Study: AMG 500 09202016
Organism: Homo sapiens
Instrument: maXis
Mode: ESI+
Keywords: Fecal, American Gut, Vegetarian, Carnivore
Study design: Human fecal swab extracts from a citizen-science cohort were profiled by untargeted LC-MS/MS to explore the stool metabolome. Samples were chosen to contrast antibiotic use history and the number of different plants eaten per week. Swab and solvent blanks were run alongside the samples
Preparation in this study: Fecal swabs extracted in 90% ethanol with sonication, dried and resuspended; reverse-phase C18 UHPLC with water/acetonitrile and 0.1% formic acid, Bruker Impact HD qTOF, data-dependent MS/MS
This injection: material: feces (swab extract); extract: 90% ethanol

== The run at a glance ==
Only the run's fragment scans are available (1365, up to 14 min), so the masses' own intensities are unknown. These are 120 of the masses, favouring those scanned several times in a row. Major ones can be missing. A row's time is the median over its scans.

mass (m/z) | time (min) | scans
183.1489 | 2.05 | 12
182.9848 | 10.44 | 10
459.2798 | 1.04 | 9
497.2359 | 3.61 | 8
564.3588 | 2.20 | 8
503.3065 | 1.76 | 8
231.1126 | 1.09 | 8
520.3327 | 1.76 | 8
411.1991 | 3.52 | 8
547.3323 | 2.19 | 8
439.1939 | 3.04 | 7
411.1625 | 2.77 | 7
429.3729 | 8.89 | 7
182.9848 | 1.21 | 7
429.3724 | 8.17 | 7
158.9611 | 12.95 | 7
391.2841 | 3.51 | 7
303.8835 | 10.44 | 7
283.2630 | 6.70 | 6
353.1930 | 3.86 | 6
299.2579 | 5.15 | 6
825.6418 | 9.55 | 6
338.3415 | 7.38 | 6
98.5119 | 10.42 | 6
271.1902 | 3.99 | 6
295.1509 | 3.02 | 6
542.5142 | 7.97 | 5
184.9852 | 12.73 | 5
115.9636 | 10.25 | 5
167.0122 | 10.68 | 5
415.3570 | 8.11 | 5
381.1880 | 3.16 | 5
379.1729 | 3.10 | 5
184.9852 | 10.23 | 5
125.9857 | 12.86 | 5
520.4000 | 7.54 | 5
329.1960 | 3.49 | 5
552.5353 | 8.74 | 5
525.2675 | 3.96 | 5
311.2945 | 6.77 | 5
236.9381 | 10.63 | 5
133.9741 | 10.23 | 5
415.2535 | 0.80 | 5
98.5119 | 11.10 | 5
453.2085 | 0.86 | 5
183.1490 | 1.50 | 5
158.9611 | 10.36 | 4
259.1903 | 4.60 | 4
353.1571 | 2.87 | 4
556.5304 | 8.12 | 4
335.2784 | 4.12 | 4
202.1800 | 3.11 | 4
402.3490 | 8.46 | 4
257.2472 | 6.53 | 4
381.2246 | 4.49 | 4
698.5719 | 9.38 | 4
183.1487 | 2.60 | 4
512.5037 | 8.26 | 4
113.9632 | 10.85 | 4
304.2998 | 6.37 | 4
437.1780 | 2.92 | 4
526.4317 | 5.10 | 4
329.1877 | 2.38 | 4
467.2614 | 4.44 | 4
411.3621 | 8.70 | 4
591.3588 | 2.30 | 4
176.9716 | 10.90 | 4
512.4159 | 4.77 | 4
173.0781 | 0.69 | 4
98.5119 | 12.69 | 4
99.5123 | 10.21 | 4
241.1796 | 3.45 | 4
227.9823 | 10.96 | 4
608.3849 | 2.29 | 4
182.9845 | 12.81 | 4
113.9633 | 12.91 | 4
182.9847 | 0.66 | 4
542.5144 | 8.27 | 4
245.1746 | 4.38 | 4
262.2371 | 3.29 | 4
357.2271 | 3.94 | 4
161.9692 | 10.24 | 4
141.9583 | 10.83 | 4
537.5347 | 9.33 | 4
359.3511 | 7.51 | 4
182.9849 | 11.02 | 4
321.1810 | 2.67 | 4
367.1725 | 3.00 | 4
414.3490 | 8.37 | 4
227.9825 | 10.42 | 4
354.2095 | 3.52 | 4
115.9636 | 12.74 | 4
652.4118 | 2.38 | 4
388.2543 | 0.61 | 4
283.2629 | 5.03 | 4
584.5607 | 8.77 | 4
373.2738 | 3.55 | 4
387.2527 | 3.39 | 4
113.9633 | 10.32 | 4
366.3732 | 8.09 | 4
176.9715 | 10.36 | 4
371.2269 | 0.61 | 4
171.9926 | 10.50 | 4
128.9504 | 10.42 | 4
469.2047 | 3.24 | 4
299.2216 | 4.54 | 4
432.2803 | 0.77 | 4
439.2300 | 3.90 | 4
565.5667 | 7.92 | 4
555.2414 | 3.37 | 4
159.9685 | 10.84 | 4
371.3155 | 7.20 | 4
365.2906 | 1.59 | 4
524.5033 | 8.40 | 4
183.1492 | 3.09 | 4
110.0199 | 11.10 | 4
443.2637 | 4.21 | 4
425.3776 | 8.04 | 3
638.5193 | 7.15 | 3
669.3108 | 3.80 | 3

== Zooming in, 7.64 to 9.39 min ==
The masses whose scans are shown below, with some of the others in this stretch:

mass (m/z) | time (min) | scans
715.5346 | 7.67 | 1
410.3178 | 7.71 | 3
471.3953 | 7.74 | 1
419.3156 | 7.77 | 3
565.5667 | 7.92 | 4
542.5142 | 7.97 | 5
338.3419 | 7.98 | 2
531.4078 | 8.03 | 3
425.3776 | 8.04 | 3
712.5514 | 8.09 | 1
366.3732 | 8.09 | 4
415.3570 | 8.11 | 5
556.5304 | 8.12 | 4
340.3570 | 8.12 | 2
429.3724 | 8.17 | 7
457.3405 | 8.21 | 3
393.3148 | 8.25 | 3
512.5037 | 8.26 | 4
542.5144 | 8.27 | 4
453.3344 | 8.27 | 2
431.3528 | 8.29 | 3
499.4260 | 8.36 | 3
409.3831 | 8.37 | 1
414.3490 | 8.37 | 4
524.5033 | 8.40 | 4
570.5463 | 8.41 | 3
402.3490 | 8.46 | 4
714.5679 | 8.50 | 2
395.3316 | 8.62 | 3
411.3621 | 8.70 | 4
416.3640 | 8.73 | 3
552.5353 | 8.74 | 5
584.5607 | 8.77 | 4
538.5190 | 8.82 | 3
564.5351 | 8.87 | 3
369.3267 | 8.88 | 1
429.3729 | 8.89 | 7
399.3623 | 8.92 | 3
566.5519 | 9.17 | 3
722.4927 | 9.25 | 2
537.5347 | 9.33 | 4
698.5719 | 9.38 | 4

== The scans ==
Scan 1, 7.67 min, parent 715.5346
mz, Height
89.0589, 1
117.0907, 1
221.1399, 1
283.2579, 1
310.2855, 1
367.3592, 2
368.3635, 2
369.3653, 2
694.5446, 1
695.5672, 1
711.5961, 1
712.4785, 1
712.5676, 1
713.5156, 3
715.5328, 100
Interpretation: Best ion formula, uncertain: C38H76NaO10+. This ion alone may not settle the call.

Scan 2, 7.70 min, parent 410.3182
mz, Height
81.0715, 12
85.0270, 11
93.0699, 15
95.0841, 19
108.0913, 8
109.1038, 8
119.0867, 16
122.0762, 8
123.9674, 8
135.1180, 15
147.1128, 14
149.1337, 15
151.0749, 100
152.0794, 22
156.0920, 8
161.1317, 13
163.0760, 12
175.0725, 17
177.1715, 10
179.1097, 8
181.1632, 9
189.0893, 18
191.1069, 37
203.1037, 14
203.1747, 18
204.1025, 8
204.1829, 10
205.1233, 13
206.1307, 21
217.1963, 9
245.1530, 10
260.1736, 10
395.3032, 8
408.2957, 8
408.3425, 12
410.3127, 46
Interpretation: Small ions: 161.1317 C12H17+, 151.0749 C9H11O2+, 147.1128 C6H15N2O2+, 93.0699 C7H9+. No formula scored well. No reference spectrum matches.

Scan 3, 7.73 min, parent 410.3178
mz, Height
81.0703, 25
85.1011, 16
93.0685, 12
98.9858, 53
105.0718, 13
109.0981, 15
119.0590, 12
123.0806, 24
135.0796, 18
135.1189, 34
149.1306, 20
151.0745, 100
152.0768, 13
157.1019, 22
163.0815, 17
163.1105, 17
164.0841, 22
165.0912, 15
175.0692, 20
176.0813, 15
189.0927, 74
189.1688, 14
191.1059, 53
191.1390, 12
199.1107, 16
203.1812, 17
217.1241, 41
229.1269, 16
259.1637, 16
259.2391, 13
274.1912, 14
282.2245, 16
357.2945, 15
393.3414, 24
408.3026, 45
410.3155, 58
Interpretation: Small ions: 135.0796 C9H11O+, 85.1011 C6H13+. No formula scored well. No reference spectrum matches.

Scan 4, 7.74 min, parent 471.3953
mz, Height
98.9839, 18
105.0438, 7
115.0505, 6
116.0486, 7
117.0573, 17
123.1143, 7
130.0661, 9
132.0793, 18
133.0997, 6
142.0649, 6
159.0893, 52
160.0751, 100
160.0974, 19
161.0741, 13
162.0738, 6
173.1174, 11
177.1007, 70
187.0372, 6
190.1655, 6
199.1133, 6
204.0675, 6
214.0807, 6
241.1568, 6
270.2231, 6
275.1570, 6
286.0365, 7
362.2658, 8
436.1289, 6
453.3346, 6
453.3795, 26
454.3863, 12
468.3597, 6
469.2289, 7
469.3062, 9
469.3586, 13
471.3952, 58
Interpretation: Small ions: 142.0649 C10H8N+. No formula scored well. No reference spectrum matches.

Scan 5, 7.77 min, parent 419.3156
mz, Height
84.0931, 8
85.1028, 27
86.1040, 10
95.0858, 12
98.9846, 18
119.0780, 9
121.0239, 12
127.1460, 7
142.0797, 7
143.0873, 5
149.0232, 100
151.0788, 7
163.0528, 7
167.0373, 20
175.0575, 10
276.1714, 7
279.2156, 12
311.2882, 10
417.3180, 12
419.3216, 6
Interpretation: C26H43O4+; most likely C26H42O4 as [M+H]+. No structure assigned.

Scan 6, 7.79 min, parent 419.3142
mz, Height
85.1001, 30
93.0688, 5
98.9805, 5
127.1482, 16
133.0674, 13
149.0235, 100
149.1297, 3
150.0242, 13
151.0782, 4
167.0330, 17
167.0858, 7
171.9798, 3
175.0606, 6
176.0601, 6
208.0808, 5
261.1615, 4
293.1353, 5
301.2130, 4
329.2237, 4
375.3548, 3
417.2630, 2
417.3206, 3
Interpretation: C26H43O4+; most likely C26H42O4 as [M+H]+. No structure assigned. Likely class: Benzene and substituted derivatives. This scan alone may not settle the call.
Chance of each structure for C26H42O4 [M+H]+:
  Diisononyl phthalate, CC(C)CCCCCCOC(=O)c1ccccc1C(=O)OCCCCCCC(C)C, p=0.26
  Octyl decyl phthalate, CCCCCCCCCCOC(=O)c1ccccc1C(=O)OCCCCCCCC, p=0.05
  Dinonyl phthalate, CCCCCCCCCOC(=O)c1ccccc1C(=O)OCCCCCCCCC, p=0.04
  not listed, p=0.65

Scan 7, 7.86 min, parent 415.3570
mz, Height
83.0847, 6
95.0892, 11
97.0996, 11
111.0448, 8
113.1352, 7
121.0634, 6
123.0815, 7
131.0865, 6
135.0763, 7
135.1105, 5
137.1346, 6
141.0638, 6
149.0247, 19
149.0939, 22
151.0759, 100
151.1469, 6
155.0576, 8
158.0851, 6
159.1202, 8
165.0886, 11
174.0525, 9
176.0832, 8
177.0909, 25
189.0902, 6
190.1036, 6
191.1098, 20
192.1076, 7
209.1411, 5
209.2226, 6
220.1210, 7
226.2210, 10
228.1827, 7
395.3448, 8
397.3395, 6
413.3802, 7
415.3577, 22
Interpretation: Best ion formula, uncertain: C28H47O2+. This scan alone may not settle the call.
Chance of each structure for C28H46O2 [M+H]+:
  dehydro-gamma-tocopherol, Cc1c(O)cc2c(c1C)OC(C)(CCCC(C)CCCC(C)CCCC(C)C)C=C2, p=0.11
  CC(=CCCC1(C)CCc2cc(O)c(C)c(C)c2O1)CCCC(C)CCCC(C)C, p=0.06
  CC(=CCC1=C(C)C(=O)C(C)=CC1=O)CCCC(C)CCCC(C)CCCC(C)C, p=0.05
  CC(=CCCC1(C)CCc2c(C)c(O)cc(C)c2O1)CCCC(C)CCCC(C)C, p=0.04
  CC(C)=CCCC(C)CCCC(C)CCCC1(C)CCc2cc(O)c(C)c(C)c2O1, p=0.04
  not listed, p=0.70

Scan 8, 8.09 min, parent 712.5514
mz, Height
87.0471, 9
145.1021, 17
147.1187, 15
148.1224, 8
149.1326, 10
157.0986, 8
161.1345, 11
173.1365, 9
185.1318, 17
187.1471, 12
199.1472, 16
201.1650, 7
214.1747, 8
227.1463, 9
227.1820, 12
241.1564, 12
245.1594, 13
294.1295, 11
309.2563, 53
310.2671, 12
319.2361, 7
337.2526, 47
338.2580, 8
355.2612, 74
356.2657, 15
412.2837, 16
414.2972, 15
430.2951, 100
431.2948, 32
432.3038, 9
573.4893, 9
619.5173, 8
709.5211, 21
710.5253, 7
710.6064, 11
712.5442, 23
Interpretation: C44H74NO6+; most likely C44H73NO6 as [M+H]+. No structure assigned. Likely class: Steroids and steroid derivatives.
Chance of each structure for C44H73NO6 [M+H]+:
  CCCCCCCCC=CCCCCCCCC(=O)OC1CCC2(C)C(CCC3C2CC(=O)C2(C)C(C(C)CCC(=O)NCC(=O)O)CCC32)C1 (in silico), p=0.16
  not listed, p=0.84

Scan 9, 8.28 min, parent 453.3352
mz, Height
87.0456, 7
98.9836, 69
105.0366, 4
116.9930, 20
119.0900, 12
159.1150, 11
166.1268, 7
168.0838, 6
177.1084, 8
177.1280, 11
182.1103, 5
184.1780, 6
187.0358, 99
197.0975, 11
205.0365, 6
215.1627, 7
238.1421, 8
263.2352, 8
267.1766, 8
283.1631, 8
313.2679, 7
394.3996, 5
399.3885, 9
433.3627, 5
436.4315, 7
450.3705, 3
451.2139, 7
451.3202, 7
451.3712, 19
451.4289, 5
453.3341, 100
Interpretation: Best ion formula, uncertain: C30H45O3+. This scan alone may not settle the call. Some main peaks are unassigned, so the spectrum may be mixed.

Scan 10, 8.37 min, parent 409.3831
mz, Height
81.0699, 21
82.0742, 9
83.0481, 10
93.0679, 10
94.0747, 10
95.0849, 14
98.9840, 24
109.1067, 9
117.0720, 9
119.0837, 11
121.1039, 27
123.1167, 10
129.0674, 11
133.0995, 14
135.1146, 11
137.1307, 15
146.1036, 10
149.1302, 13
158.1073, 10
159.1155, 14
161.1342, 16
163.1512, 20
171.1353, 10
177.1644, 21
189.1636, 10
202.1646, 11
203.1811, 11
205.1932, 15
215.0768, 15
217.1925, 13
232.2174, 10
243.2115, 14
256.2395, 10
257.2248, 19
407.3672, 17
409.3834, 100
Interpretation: Best ion formula, uncertain: C30H49+. This scan alone may not settle the call.

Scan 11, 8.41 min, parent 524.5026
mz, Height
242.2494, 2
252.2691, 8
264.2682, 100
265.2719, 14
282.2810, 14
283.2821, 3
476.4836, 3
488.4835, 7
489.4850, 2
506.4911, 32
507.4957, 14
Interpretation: Losses from the precursor: H2O to 506.4911. Tentatively the lipid Cer 33:1;O2 (C33H65NO3, [M+H]+).

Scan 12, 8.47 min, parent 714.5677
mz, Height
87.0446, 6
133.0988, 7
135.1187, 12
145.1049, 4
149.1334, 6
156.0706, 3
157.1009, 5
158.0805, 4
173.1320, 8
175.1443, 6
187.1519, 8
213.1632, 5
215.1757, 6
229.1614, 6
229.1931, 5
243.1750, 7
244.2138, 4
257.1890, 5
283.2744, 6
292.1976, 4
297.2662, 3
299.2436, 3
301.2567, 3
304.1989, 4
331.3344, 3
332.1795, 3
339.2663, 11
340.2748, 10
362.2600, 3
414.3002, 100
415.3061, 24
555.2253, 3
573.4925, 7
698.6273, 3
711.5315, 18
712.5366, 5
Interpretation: C44H76NO6+; most likely C44H75NO6 as [M+H]+. No structure assigned. This scan alone may not settle the call.
Chance of each structure for C44H75NO6 [M+H]+:
  CCCCCCCCC=CCCCCCCCC(=O)OC1CCC2(C)C(CCC3C2CC(O)C2(C)C(C(C)CCC(=O)NCC(=O)O)CCC32)C1 (in silico), p=0.12
  not listed, p=0.88

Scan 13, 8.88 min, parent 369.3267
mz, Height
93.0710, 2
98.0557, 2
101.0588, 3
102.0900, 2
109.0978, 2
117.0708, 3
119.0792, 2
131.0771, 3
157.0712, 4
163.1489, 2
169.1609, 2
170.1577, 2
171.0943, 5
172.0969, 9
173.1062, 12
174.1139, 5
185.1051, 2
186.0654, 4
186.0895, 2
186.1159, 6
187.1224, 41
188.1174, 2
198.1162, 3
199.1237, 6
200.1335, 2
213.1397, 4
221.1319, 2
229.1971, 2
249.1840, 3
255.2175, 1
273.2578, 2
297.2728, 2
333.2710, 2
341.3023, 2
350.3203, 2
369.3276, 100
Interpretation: Best ion formula, uncertain: C25H41N2+. This scan alone may not settle the call.

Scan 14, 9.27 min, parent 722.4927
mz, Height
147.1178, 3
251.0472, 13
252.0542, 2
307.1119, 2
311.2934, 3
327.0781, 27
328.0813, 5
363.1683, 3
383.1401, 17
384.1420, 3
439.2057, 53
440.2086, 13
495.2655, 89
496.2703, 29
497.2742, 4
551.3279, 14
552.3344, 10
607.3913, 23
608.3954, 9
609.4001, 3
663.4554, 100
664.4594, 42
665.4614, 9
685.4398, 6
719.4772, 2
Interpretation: Peaks explained: 551.3279 C34H48O4P+, 495.2655 C30H40O4P+, 383.1401 C22H24O4P+, 327.0781 C18H16O4P+. Best ion formula, uncertain: C44H69NO5P+.

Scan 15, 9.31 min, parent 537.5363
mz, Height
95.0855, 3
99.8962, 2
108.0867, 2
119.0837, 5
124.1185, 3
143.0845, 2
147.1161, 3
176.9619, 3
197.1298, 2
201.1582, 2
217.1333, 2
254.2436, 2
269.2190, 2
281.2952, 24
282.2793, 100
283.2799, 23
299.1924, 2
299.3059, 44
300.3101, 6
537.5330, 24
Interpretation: Fragment formulas: 282.2793 C18H36NO+, 281.2952 C18H37N2+. [M+H]+ of C34H68N2O2; a weak lead is N-[2-(hexadecanoylamino)ethyl]hexadecanamide, CCCCCCCCCCCCCCCC(=O)NCCNC(=O)CCCCCCCCCCCCCCC or something close to it.

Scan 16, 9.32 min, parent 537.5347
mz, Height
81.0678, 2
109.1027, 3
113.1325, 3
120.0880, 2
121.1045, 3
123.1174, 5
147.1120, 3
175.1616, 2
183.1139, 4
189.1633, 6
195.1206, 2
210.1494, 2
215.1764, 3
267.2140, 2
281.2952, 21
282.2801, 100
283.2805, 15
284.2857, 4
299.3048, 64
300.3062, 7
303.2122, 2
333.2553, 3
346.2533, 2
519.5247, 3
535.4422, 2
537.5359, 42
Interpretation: Composition C34H69N2O2+; not identified further. This scan alone may not settle the call.

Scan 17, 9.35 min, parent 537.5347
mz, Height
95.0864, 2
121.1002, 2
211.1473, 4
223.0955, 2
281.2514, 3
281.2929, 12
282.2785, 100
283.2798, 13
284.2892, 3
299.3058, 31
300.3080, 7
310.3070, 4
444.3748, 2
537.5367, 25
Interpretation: [M+H]+ of C34H68N2O2; a weak lead is N-[2-(hexadecanoylamino)ethyl]hexadecanamide, CCCCCCCCCCCCCCCC(=O)NCCNC(=O)CCCCCCCCCCCCCCC or something close to it. Likely class: Fatty Acyls. This scan alone may not settle the call.

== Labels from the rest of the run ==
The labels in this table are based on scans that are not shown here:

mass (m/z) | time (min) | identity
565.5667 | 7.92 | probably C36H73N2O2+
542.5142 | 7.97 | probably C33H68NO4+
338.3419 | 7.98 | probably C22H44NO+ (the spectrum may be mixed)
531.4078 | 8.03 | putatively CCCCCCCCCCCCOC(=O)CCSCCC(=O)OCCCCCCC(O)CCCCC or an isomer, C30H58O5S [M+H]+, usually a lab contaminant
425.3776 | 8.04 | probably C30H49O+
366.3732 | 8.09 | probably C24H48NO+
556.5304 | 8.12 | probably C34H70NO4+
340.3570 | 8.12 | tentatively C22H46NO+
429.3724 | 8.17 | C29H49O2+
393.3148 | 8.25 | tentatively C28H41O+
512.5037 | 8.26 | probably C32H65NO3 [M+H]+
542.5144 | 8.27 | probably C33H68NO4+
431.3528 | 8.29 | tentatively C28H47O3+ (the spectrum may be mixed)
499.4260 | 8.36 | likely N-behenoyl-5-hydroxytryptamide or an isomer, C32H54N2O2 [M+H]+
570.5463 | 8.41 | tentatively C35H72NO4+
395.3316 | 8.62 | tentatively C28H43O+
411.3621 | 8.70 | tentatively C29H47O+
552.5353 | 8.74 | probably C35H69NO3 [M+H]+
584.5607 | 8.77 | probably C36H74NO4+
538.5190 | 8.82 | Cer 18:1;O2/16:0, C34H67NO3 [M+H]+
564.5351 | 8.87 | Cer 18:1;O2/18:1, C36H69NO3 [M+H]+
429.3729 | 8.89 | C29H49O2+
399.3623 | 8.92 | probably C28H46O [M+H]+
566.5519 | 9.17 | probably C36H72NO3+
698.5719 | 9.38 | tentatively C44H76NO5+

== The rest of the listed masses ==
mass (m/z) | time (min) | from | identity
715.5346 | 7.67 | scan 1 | tentatively C38H76NaO10+
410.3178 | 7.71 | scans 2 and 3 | unassigned
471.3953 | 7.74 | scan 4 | unassigned
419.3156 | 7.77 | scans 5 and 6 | probably C26H42O4 [M+H]+
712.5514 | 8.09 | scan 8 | probably C44H73NO6 [M+H]+
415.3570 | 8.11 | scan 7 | tentatively C28H47O2+
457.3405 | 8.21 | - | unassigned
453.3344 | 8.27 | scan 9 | tentatively C30H45O3+ (the spectrum may be mixed)
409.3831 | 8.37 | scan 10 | tentatively C30H49+
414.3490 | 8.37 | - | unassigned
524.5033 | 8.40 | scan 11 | tentatively Cer 33:1;O2, C33H65NO3 [M+H]+
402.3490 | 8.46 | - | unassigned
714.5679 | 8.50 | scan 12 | probably C44H75NO6 [M+H]+
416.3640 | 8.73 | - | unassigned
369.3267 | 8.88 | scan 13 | tentatively C25H41N2+
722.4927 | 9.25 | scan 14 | tentatively C44H69NO5P+
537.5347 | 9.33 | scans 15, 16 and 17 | tentatively N-[2-(hexadecanoylamino)ethyl]hexadecanamide or an isomer, C34H68N2O2 [M+H]+, usually a lab contaminant